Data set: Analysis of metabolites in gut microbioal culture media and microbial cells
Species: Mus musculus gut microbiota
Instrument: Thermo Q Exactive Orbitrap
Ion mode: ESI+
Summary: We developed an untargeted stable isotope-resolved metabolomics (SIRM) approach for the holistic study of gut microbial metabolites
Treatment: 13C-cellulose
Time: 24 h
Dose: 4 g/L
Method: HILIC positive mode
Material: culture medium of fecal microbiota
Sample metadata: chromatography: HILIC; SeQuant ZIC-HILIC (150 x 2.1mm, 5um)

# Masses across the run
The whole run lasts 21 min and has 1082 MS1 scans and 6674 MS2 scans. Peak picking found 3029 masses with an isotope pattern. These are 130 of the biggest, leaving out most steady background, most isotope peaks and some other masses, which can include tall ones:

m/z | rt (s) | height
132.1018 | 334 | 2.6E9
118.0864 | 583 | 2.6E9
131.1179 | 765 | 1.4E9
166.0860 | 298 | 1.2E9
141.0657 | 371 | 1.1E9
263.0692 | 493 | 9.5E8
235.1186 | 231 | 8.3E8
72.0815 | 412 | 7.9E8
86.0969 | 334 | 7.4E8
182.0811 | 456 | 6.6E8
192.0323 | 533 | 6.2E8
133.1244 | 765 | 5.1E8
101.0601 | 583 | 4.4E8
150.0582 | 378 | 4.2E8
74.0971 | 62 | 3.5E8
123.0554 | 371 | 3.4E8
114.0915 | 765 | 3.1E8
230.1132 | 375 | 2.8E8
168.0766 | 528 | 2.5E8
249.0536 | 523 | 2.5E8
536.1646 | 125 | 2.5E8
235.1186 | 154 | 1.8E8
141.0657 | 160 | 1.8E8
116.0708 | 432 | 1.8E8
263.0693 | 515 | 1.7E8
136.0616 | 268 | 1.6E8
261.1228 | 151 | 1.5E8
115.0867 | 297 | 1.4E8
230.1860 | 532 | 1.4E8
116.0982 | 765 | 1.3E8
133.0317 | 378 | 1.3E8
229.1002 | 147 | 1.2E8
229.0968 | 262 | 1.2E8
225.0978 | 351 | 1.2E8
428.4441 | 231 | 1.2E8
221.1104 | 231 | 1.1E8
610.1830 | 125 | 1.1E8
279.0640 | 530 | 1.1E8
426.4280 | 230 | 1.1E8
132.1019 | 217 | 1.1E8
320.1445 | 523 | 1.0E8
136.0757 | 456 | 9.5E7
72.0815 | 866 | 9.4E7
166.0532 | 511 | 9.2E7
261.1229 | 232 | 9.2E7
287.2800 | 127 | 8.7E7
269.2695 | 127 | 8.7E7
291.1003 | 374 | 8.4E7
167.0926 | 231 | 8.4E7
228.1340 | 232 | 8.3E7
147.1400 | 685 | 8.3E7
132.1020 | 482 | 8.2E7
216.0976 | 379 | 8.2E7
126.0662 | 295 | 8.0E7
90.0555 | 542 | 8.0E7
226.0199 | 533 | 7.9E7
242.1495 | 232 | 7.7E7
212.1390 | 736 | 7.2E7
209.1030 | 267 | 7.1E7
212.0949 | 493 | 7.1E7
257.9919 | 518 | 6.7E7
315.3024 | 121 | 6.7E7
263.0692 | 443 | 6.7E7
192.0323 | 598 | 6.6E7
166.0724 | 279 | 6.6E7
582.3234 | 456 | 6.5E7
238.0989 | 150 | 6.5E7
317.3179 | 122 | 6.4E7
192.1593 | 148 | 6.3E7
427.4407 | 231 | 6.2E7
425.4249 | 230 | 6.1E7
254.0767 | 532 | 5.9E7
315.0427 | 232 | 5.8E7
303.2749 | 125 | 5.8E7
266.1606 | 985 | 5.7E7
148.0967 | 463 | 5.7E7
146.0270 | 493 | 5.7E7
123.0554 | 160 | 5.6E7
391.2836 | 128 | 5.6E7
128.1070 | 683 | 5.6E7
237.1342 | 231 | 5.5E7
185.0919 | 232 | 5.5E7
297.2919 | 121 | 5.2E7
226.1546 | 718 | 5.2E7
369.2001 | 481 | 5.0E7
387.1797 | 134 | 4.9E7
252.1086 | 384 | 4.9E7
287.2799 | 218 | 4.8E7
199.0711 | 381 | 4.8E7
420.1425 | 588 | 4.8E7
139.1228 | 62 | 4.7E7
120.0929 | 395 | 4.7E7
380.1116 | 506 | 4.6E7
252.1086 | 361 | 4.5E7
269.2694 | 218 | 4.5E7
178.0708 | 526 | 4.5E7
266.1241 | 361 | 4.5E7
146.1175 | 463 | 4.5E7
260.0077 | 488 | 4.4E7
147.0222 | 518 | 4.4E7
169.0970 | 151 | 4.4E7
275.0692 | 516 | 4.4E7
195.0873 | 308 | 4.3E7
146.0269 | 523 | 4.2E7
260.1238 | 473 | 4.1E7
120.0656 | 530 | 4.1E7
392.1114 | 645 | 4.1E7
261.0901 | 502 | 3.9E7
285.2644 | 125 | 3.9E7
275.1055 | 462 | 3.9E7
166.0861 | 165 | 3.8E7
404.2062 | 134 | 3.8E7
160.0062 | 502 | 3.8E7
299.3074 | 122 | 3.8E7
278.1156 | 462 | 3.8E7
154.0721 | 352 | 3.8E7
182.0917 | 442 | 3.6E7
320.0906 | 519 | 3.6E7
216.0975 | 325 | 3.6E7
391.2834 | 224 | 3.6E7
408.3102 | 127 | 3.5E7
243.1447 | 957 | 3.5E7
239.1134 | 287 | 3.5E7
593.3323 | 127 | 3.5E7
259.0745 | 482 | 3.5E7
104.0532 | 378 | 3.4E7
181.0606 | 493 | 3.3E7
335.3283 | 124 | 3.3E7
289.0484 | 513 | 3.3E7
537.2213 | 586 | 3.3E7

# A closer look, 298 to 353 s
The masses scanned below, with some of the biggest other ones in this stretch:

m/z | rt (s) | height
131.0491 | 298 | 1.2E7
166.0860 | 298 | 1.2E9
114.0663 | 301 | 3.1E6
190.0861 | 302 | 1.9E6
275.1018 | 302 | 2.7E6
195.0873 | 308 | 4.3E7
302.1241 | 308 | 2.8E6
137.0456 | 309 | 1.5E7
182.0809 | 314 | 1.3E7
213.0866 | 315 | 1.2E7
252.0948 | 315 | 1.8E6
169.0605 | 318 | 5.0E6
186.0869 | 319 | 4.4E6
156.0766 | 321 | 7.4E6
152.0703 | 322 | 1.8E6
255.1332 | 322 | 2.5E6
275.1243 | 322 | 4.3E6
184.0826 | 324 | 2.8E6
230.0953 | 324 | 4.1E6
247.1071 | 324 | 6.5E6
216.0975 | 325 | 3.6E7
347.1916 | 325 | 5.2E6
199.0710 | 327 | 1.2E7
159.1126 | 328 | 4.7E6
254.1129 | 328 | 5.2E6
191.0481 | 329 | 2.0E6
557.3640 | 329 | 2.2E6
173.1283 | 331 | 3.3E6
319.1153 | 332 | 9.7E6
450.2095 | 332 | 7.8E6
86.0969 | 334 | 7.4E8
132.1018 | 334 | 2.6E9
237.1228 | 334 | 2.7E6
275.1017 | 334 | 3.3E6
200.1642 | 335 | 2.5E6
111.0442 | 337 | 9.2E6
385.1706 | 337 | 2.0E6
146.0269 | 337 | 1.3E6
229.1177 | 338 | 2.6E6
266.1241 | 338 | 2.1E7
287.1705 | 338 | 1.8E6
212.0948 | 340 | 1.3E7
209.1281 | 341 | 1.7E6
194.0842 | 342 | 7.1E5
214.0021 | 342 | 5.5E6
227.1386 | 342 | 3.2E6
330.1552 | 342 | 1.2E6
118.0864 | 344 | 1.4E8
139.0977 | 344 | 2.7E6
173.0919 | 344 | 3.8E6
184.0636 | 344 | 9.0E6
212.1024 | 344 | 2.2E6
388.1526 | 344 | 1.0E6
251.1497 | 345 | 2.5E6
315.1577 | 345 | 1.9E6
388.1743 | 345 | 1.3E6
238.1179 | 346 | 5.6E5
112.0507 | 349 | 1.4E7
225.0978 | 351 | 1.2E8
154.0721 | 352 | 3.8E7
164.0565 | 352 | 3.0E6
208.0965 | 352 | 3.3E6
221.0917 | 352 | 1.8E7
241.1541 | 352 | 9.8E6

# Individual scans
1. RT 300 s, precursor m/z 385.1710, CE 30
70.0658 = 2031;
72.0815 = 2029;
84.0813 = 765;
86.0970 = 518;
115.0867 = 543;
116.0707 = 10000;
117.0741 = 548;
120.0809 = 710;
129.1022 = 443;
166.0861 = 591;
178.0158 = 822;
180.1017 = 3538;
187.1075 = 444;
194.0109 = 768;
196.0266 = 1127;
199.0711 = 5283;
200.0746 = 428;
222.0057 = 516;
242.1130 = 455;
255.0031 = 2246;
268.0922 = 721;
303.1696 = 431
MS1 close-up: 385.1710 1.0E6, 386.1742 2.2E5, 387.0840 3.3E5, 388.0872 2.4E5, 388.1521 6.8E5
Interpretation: Tentative composition C16H25N4O7+. (p = 0.59).
Fragment ions:
- 70.0658 C4H8N+
- 72.0815 C4H10N+
- 84.0813 C5H10N+
- 86.0970 C5H12N+
- 115.0867 C5H11N2O+
- 116.0707 C5H10NO2+
- 120.0809 C8H10N+
- 129.1022 C6H13N2O+
- 166.0861 C9H12NO2+
- 180.1017 C10H14NO2+
- 187.1075 C8H15N2O3+
- 199.0711 C8H11N2O4+
- 242.1130 C10H16N3O4+
- 268.0922 C11H14N3O5+

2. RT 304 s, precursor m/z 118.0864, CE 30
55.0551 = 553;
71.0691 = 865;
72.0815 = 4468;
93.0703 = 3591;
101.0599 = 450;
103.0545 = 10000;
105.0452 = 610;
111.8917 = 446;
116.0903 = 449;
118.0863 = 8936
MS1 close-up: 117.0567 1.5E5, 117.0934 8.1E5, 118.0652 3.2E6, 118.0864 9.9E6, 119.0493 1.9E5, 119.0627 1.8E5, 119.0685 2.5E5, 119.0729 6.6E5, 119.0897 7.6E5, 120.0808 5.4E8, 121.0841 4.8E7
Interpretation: Composition C5H12NO2+; not identified further. A better scan would help confirm this.

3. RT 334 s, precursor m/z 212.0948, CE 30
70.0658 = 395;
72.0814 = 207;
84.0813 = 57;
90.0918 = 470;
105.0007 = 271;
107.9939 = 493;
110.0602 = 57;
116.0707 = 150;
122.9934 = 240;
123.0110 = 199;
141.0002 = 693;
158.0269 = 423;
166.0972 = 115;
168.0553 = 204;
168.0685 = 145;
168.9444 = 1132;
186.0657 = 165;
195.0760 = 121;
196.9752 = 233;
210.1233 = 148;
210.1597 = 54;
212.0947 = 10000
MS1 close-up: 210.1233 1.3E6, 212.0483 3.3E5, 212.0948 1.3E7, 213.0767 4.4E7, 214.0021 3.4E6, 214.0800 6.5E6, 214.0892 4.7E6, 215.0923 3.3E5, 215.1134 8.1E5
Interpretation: Tentative composition C7H18NO4S+. The call may need more than this one scan.

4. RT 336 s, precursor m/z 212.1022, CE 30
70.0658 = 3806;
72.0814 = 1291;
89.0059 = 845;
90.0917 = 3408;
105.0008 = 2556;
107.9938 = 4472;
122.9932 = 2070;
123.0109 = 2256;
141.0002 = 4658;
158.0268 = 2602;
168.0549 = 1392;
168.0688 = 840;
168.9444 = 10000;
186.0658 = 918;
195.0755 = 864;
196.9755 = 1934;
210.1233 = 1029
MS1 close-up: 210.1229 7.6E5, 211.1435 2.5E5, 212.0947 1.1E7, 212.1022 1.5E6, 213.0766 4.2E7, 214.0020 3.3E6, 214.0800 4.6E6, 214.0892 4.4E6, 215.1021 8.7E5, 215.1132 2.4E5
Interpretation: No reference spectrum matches. No confident formula. By mass alone: 90.0917 C4H12NO+, 72.0814 C4H10N+, 70.0658 C4H8N+. Often a marker: 70.0658 (proline immonium); isomers are possible. The spectrum may be mixed.

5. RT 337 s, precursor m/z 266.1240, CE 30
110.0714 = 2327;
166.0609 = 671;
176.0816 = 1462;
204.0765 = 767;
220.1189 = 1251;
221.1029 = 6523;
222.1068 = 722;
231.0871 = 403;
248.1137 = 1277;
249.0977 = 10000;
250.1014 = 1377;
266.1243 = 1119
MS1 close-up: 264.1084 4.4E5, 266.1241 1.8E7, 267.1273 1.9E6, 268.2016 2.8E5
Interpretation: C11H16N5O3+; most likely C11H15N5O3 as [M+H]+. No structure assigned. (p = 0.93). Likely class: Carboxylic acids and derivatives.
Fragment ions:
- 110.0714 C5H8N3+
- 166.0609 C7H8N3O2+
- 176.0816 C9H10N3O+ (C2H6N2O2 lost)
- 204.0765 C10H10N3O2+ (CH6N2O lost)
- 220.1189 C10H14N5O+ (CH2O2 lost)
- 221.1029 C10H13N4O2+ (CH3NO lost)
- 231.0871 C11H11N4O2+ (H2O + NH3 lost)
- 248.1137 C11H14N5O2+ (H2O lost)
- 249.0977 C11H13N4O3+ (NH3 lost)
- 266.1243 C11H16N5O3+ precursor
Possible structures (probability):
- 0.19 NC(=O)CCC1NC(=O)C(Cc2cnc[nH]2)NC1=O as [M+H]+ (in silico)
- 0.04 glutaminylhistidine, NC(=O)CCC(N)C(=O)NC(Cc1cnc[nH]1)C(=O)O as [M+H-H2O]+
- 0.77 something else

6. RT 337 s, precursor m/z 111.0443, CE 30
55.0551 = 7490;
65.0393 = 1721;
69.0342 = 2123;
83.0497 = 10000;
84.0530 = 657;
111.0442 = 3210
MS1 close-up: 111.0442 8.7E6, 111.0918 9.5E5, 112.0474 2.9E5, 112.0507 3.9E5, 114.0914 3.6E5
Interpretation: C6H7O2+; most likely C6H6O2 as [M+H]+. No structure assigned. (p = 0.95).
Fragment ions:
- 55.0551 C4H7+ (C2O2 lost)
- 65.0393 C5H5+ (CH2O2 lost)
- 69.0342 C4H5O+ (C2H2O lost)
- 83.0497 C5H7O+ (CO lost)
- 111.0442 C6H7O2+ precursor
Possible structures for C6H6O2 [M+H]+ (probability):
- 0.39 2-Furanacetaldehyde, O=CCc1ccco1
- 0.05 Hydroquinone, Oc1ccc(O)cc1
- 0.04 Resorcinol, Oc1cccc(O)c1
- 0.03 2-(furan-3-yl)acetaldehyde, O=CCc1ccoc1
- 0.49 something else

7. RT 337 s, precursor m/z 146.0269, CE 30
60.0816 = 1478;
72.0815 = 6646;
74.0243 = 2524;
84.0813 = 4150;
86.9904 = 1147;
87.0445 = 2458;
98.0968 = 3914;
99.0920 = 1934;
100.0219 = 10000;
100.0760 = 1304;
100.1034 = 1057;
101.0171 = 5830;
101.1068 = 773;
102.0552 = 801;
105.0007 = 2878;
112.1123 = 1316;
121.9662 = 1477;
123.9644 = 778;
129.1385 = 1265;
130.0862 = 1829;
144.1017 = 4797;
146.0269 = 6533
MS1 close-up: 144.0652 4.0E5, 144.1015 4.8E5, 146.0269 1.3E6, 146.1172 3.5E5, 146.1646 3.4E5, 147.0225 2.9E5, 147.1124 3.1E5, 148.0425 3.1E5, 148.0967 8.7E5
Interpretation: C5H8NO2S+; most likely C5H7NO2S as [M+H]+. No structure assigned.

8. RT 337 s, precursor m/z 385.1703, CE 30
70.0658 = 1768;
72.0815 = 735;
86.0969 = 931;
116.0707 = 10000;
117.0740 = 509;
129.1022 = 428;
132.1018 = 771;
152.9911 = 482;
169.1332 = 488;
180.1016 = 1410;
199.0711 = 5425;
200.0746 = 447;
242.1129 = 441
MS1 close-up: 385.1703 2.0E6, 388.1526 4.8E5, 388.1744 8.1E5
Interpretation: Tentative composition C16H25N4O7+. (p = 0.59).
Fragment ions:
- 70.0658 C4H8N+
- 72.0815 C4H10N+
- 86.0969 C5H12N+
- 116.0707 C5H10NO2+
- 129.1022 C6H13N2O+
- 132.1018 C6H14NO2+
- 169.1332 C9H17N2O+
- 180.1016 C10H14NO2+
- 199.0711 C8H11N2O4+
- 242.1129 C10H16N3O4+

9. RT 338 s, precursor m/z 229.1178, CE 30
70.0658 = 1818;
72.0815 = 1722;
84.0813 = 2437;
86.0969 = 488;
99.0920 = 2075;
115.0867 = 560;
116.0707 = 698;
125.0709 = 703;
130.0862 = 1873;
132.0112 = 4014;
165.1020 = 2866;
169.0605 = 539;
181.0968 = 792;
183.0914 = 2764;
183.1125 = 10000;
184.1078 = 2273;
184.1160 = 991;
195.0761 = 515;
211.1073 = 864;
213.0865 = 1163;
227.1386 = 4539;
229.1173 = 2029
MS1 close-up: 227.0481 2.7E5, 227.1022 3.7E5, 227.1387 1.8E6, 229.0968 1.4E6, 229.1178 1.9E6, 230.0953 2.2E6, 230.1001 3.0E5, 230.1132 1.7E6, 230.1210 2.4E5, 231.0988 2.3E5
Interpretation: Tentative composition C10H17N2O4+. (p = 0.84).
Fragment ions:
- 70.0658 C4H8N+
- 72.0815 C4H10N+
- 84.0813 C5H10N+
- 86.0969 C5H12N+
- 99.0920 C5H11N2+
- 115.0867 C5H11N2O+
- 116.0707 C5H10NO2+
- 125.0709 C6H9N2O+
- 130.0862 C6H12NO2+ (C4H5NO2 lost)
- 165.1020 C9H13N2O+ (CH2O2 + H2O lost)
- 169.0605 C7H9N2O3+ (C3H8O lost)
- 181.0968 C9H13N2O2+ (CH4O2 lost)
- 183.1125 C9H15N2O2+ (CH2O2 lost)
- 195.0761 C9H11N2O3+
- 211.1073 C10H15N2O3+ (H2O lost)
- 213.0865 C9H13N2O4+ (CH4 lost)
- 229.1173 C10H17N2O4+ precursor

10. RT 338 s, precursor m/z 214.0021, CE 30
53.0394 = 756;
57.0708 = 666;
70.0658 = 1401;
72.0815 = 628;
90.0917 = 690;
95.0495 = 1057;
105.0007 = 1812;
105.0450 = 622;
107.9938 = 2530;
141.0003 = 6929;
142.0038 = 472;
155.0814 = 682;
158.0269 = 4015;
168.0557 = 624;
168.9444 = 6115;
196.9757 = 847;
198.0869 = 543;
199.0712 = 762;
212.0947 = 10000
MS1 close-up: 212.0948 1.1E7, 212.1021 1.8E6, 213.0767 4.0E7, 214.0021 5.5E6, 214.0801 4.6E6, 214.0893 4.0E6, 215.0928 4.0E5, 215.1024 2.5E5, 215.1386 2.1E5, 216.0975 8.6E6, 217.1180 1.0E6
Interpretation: C5H12NO2S3+; most likely C5H11NO2S3 as [M+H]+. No structure assigned. The spectrum may be mixed.

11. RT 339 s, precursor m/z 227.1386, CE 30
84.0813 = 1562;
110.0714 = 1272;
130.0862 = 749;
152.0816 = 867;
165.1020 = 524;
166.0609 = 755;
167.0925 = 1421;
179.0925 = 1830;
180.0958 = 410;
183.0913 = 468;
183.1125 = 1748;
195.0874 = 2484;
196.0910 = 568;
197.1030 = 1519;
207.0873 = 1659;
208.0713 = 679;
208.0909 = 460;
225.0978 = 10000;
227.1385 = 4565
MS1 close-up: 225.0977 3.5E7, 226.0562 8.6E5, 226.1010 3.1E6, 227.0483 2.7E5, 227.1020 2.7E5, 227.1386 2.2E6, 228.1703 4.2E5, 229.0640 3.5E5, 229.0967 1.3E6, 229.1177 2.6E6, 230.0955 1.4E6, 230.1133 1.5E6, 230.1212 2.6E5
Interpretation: Tentative composition C11H19N2O3+. Another ion of the same compound would help confirm this.

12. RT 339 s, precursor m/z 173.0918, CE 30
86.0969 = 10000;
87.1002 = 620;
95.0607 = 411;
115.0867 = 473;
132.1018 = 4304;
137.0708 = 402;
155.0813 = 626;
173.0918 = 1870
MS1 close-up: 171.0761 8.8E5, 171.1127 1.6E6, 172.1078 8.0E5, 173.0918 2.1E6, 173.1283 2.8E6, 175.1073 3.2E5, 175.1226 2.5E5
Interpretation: Tentatively 4-(1H-imidazol-5-yl)butane-1,2,3-triol, OCC(O)C(O)Cc1cnc[nH]1 (C7H12N2O3, [M+H]+). (p = 0.57) The spectrum may be mixed.
Fragment ions:
- 86.0969 C5H12N+ (C2HNO3 lost)
- 95.0607 C5H7N2+ (C2H6O3 lost)
- 115.0867 C5H11N2O+ (C2H2O2 lost)
- 137.0708 C7H9N2O+ (2 H2O lost)
- 155.0813 C7H11N2O2+ (H2O lost)
- 173.0918 C7H13N2O3+ precursor
Possible structures for C7H12N2O3 [M+H]+ (probability):
- 0.57 4-(1H-imidazol-5-yl)butane-1,2,3-triol, OCC(O)C(O)Cc1cnc[nH]1
- 0.43 something else

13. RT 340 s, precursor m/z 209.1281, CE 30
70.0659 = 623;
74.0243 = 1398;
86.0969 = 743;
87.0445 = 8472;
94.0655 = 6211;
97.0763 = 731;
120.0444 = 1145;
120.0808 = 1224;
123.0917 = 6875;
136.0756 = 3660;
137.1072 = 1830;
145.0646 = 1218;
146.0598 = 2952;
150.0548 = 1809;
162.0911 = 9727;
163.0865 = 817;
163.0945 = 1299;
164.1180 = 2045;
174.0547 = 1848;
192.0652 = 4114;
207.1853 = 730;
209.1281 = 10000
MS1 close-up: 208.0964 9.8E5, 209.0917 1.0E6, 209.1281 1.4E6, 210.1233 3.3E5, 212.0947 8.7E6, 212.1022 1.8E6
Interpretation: Composition C11H17N2O2+; not identified further. (p = 0.93).
Fragment ions:
- 70.0659 C4H8N+
- 74.0243 C2H4NO2+
- 86.0969 C5H12N+
- 87.0445 C4H7O2+
- 94.0655 C6H8N+
- 97.0763 C5H9N2+
- 120.0444 C7H6NO+ (C4H11NO lost)
- 120.0808 C8H10N+ (C3H7NO2 lost)
- 123.0917 C7H11N2+ (C4H6O2 lost)
- 136.0756 C8H10NO+ (C3H7NO lost)
- 137.1072 C8H13N2+ (C3H4O2 lost)
- 145.0646 C10H9O+
- 146.0598 C9H8NO+
- 150.0548 C8H8NO2+ (C3H9N lost)
- 162.0911 C10H12NO+ (CH5NO lost)
- 163.0865 C9H11N2O+ (C2H6O lost)
- 209.1281 C11H17N2O2+ precursor

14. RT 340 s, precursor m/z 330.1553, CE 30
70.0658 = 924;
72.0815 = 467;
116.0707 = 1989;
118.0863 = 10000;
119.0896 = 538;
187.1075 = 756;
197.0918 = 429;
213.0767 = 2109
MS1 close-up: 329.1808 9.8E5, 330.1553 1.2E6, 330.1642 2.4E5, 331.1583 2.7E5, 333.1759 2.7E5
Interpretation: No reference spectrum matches. No confident formula. By mass alone: 118.0863 C5H12NO2+, 116.0707 C5H10NO2+, 70.0658 C4H8N+.

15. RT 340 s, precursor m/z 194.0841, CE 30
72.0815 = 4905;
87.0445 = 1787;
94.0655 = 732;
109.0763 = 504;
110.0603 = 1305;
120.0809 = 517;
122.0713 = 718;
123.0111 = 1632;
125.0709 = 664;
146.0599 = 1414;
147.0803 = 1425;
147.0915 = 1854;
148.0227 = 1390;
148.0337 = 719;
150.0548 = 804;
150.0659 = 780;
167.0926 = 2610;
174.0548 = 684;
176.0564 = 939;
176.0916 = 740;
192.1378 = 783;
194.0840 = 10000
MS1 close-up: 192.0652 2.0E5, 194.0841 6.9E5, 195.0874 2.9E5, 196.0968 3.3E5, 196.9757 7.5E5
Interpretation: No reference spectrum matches. No confident formula. By mass alone: 87.0445 C4H7O2+, 72.0815 C4H10N+.

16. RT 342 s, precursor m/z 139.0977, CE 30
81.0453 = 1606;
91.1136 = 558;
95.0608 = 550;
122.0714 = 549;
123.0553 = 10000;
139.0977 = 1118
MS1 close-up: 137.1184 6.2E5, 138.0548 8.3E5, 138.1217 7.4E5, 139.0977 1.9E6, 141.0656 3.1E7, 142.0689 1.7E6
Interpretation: C6H11N4+; most likely C6H10N4 as [M+H]+. No structure assigned. Some main peaks are unassigned, so the spectrum may be mixed.

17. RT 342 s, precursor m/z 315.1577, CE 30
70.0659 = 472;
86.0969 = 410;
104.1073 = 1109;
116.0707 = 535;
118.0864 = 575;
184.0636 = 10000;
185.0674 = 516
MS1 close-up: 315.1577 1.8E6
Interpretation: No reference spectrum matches. No confident formula. By mass alone: 118.0864 C5H12NO2+, 116.0707 C5H10NO2+, 104.1073 C5H14NO+.

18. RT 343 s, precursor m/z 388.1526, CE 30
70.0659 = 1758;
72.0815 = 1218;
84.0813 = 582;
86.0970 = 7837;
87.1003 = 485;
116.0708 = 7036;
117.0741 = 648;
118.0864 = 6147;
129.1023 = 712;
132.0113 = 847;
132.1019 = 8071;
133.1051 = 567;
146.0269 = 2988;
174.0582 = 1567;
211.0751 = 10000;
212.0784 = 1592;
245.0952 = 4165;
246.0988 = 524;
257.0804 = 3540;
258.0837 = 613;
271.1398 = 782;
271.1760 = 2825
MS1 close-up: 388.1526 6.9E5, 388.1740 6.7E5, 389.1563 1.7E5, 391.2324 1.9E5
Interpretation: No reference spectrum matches. Tentative formulas, best first: C16H26N3O6S+, score 0.08. By mass alone: 118.0864 C5H12NO2+, 116.0708 C5H10NO2+, 86.0970 C5H12N+, 84.0813 C5H10N+, 72.0815 C4H10N+, 70.0659 C4H8N+. Often a marker: 86.0970 (leucine or isoleucine immonium), 70.0659 (proline immonium); isomers are possible.

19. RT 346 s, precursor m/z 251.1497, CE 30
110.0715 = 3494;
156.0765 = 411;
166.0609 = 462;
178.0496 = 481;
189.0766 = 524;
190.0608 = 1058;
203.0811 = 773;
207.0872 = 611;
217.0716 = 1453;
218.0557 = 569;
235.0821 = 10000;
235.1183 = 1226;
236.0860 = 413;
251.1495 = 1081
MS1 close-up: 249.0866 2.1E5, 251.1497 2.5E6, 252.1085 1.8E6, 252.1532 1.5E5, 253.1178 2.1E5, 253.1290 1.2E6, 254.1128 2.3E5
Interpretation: Tentative composition C12H19N4O2+. The call may need more than this one scan. Some main peaks are unassigned, so the spectrum may be mixed.

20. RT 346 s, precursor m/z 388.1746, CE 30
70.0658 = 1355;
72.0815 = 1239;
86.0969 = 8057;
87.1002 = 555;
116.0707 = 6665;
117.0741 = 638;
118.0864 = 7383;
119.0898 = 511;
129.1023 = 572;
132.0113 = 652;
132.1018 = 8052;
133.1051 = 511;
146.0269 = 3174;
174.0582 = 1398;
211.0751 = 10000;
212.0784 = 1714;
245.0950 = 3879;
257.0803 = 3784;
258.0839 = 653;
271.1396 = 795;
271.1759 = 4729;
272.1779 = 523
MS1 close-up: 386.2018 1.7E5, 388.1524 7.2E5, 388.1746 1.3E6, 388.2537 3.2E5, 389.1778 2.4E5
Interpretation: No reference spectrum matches. No confident formula. By mass alone: 118.0864 C5H12NO2+, 116.0707 C5H10NO2+, 86.0969 C5H12N+, 72.0815 C4H10N+, 70.0658 C4H8N+. Often a marker: 86.0969 (leucine or isoleucine immonium); isomers are possible.

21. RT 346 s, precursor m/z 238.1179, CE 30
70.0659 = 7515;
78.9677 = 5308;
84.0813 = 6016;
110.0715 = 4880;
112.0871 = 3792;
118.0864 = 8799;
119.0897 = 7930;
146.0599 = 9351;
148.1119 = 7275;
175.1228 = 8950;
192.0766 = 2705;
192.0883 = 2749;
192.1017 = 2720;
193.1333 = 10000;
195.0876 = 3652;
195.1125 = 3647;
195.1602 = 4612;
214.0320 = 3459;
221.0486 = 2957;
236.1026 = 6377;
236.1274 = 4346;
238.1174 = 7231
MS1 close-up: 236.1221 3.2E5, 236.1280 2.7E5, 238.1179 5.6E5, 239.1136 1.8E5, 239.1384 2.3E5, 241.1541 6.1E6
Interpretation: Composition C11H16N3O3+; not identified further. Another ion of the same compound would help confirm this. (p = 0.91).
Fragment ions:
- 70.0659 C4H8N+
- 84.0813 C5H10N+
- 110.0715 C5H8N3+
- 112.0871 C5H10N3+
- 118.0864 C5H12NO2+
- 146.0599 C9H8NO+ (C2H8N2O2 lost)
- 148.1119 C10H14N+ (CH2N2O3 lost)
- 192.0766 C9H10N3O2+ (C2H6O lost)
- 195.1125 C10H15N2O2+ (HNCO lost)
- 238.1174 C11H16N3O3+ precursor

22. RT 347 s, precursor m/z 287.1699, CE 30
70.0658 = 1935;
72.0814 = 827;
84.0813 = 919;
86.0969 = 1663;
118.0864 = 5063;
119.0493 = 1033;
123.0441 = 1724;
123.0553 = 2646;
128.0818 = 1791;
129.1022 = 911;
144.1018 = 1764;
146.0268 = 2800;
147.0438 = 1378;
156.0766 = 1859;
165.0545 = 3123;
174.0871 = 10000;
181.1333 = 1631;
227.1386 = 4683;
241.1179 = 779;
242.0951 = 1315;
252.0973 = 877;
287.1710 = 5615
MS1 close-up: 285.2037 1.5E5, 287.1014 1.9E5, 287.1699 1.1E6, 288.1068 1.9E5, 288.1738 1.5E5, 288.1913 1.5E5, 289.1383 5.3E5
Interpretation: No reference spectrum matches. Tentative formulas, best first: C12H23N4O4+, score 0.65. The first would be C12H22N4O4 as [M+H]+. If C12H23N4O4+: fragments: 241.1179 C11H17N2O4+, 227.1386 C11H19N2O3+, 181.1333 C10H17N2O+, 174.0871 C6H12N3O3+, 165.0545 C9H9O3+, 156.0766 C6H10N3O2+, 147.0438 C9H7O2+, 144.1018 C7H14NO2+, 129.1022 C6H13N2O+, 128.0818 C5H10N3O+, 123.0553 C6H7N2O+, 123.0441 C7H7O2+, 119.0493 C8H7O+, 118.0864 C5H12NO2+, 86.0969 C5H12N+, 84.0813 C5H10N+, 72.0814 C4H10N+, 70.0658 C4H8N+.

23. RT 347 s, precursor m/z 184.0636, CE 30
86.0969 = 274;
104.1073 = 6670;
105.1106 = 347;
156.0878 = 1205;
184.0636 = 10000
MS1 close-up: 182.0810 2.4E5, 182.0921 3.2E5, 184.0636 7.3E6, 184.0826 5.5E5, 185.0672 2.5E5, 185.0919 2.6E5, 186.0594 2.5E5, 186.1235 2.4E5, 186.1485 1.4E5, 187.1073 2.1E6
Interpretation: Tentatively choline sulfate, C[N+](C)(C)CCOS(=O)(=O)[O-] (C5H13NO4S, [M+H]+). (p = 0.51).
Fragment ions:
- 86.0969 C5H12N+ (H2O4S lost)
- 104.1073 C5H14NO+ (SO3 lost)
- 184.0636 C5H14NO4S+ precursor
Possible structures for C5H13NO4S [M+H]+ (probability):
- 0.51 choline sulfate, C[N+](C)(C)CCOS(=O)(=O)[O-]
- 0.49 something else

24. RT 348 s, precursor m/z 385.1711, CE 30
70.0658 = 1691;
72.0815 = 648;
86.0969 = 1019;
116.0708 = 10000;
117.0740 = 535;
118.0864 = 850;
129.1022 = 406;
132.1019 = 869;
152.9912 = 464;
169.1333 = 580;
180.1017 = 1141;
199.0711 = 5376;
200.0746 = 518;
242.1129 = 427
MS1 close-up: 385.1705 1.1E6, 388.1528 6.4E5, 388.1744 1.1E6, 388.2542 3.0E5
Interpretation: Tentative composition C16H25N4O7+. (p = 0.59).
Fragment ions:
- 70.0658 C4H8N+
- 72.0815 C4H10N+
- 86.0969 C5H12N+
- 116.0708 C5H10NO2+
- 118.0864 C5H12NO2+
- 129.1022 C6H13N2O+
- 132.1019 C6H14NO2+
- 169.1333 C9H17N2O+
- 180.1017 C10H14NO2+
- 199.0711 C8H11N2O4+
- 242.1129 C10H16N3O4+

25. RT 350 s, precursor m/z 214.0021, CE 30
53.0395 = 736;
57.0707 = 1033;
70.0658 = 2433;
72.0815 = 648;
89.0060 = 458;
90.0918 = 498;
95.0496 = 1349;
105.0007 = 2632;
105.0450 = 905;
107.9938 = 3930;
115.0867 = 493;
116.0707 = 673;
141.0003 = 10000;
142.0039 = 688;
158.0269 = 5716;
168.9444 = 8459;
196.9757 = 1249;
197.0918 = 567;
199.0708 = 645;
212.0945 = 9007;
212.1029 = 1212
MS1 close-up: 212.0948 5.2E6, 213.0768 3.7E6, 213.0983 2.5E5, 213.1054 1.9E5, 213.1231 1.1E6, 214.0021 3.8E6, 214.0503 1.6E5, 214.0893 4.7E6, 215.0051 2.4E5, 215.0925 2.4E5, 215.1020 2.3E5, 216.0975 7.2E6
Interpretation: C5H12NO2S3+; most likely C5H11NO2S3 as [M+H]+. No structure assigned. The spectrum may be mixed.

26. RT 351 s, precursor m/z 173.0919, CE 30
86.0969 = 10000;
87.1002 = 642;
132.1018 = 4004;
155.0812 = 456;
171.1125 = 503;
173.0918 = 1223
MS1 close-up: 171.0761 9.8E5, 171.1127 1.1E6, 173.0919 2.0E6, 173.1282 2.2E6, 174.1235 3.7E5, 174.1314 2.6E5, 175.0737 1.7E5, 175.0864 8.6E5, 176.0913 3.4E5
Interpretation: Tentatively 4-(1H-imidazol-5-yl)butane-1,2,3-triol, OCC(O)C(O)Cc1cnc[nH]1 (C7H12N2O3, [M+H]+). (p = 0.57) The spectrum may be mixed.
Fragment ions:
- 86.0969 C5H12N+ (C2HNO3 lost)
- 155.0812 C7H11N2O2+ (H2O lost)
- 173.0918 C7H13N2O3+ precursor
Possible structures for C7H12N2O3 [M+H]+ (probability):
- 0.57 4-(1H-imidazol-5-yl)butane-1,2,3-triol, OCC(O)C(O)Cc1cnc[nH]1
- 0.43 something else

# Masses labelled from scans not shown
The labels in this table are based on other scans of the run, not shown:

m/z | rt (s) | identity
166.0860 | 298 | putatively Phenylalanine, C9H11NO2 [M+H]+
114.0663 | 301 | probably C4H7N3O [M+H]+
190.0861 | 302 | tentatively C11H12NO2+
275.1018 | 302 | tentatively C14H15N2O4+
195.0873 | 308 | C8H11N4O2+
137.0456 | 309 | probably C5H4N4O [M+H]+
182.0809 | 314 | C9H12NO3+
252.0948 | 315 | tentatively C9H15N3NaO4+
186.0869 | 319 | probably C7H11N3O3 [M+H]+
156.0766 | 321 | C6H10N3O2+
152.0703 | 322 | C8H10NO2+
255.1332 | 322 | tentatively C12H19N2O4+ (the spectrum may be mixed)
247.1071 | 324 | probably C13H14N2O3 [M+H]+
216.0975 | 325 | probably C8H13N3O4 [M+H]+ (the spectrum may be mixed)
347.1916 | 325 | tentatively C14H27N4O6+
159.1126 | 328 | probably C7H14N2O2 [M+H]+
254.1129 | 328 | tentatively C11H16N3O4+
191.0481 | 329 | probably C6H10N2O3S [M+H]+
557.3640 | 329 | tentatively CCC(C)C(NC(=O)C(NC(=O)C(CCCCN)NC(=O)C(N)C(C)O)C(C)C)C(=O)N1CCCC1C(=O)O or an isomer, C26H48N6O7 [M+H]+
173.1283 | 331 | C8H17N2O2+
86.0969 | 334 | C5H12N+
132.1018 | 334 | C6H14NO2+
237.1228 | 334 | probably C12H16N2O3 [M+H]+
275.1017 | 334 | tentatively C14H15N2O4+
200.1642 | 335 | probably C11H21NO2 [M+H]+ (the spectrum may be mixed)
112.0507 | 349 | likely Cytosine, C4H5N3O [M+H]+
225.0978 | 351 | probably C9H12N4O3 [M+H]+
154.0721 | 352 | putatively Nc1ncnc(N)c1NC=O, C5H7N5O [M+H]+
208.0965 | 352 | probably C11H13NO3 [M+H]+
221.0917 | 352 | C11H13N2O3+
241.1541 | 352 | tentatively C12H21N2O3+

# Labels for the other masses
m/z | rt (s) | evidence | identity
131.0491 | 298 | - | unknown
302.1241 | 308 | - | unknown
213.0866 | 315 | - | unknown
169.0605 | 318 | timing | probably [M+H-NH3]+ of the molecule that gives 186.0869 (C7H11N3O3)
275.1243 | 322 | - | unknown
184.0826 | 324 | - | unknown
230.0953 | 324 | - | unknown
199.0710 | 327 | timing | probably [M+H-NH3]+ of the molecule that gives 216.0975 (C8H13N3O4)
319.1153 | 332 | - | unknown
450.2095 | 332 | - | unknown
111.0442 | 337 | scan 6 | probably C6H6O2 [M+H]+
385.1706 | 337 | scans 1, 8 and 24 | tentatively C16H25N4O7+
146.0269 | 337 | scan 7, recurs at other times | probably C5H7NO2S [M+H]+ (perhaps background, or a peak's tail)
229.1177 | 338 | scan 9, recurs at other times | tentatively C10H17N2O4+ (perhaps background, or a peak's tail)
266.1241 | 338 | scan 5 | probably C11H15N5O3 [M+H]+
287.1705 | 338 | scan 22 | unknown
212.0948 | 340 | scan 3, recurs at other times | tentatively C7H18NO4S+ (perhaps background, or a peak's tail)
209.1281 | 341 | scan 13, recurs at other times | C11H17N2O2+ (perhaps background, or a peak's tail)
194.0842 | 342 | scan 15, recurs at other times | unknown (perhaps background, or a peak's tail)
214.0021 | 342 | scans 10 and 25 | probably C5H11NO2S3 [M+H]+ (the spectrum may be mixed)
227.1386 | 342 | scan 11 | tentatively C11H19N2O3+
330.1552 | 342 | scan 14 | unknown
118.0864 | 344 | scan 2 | probably C5H12NO2+
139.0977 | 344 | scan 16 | probably C6H10N4 [M+H]+ (the spectrum may be mixed)
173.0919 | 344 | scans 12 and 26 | tentatively 4-(1H-imidazol-5-yl)butane-1,2,3-triol, C7H12N2O3 [M+H]+ (the spectrum may be mixed)
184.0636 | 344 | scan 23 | tentatively choline sulfate, C5H13NO4S [M+H]+
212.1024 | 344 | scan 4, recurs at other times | unknown (perhaps background, or a peak's tail)
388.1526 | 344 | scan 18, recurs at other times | unknown (perhaps background, or a peak's tail)
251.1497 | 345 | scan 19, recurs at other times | tentatively C12H19N4O2+ (the spectrum may be mixed) (perhaps background, or a peak's tail)
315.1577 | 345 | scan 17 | unknown
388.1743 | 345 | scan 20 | unknown
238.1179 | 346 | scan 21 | probably C11H16N3O3+
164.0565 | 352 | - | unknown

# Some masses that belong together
- At 319 s, 2 masses probably come from one molecule, C7H11N3O3: 186.0869 [M+H]+ and 169.0605 [M+H-NH3]+.
- At 325 s, 2 masses probably come from one molecule, C8H13N3O4: 216.0975 [M+H]+ and 199.0710 [M+H-NH3]+.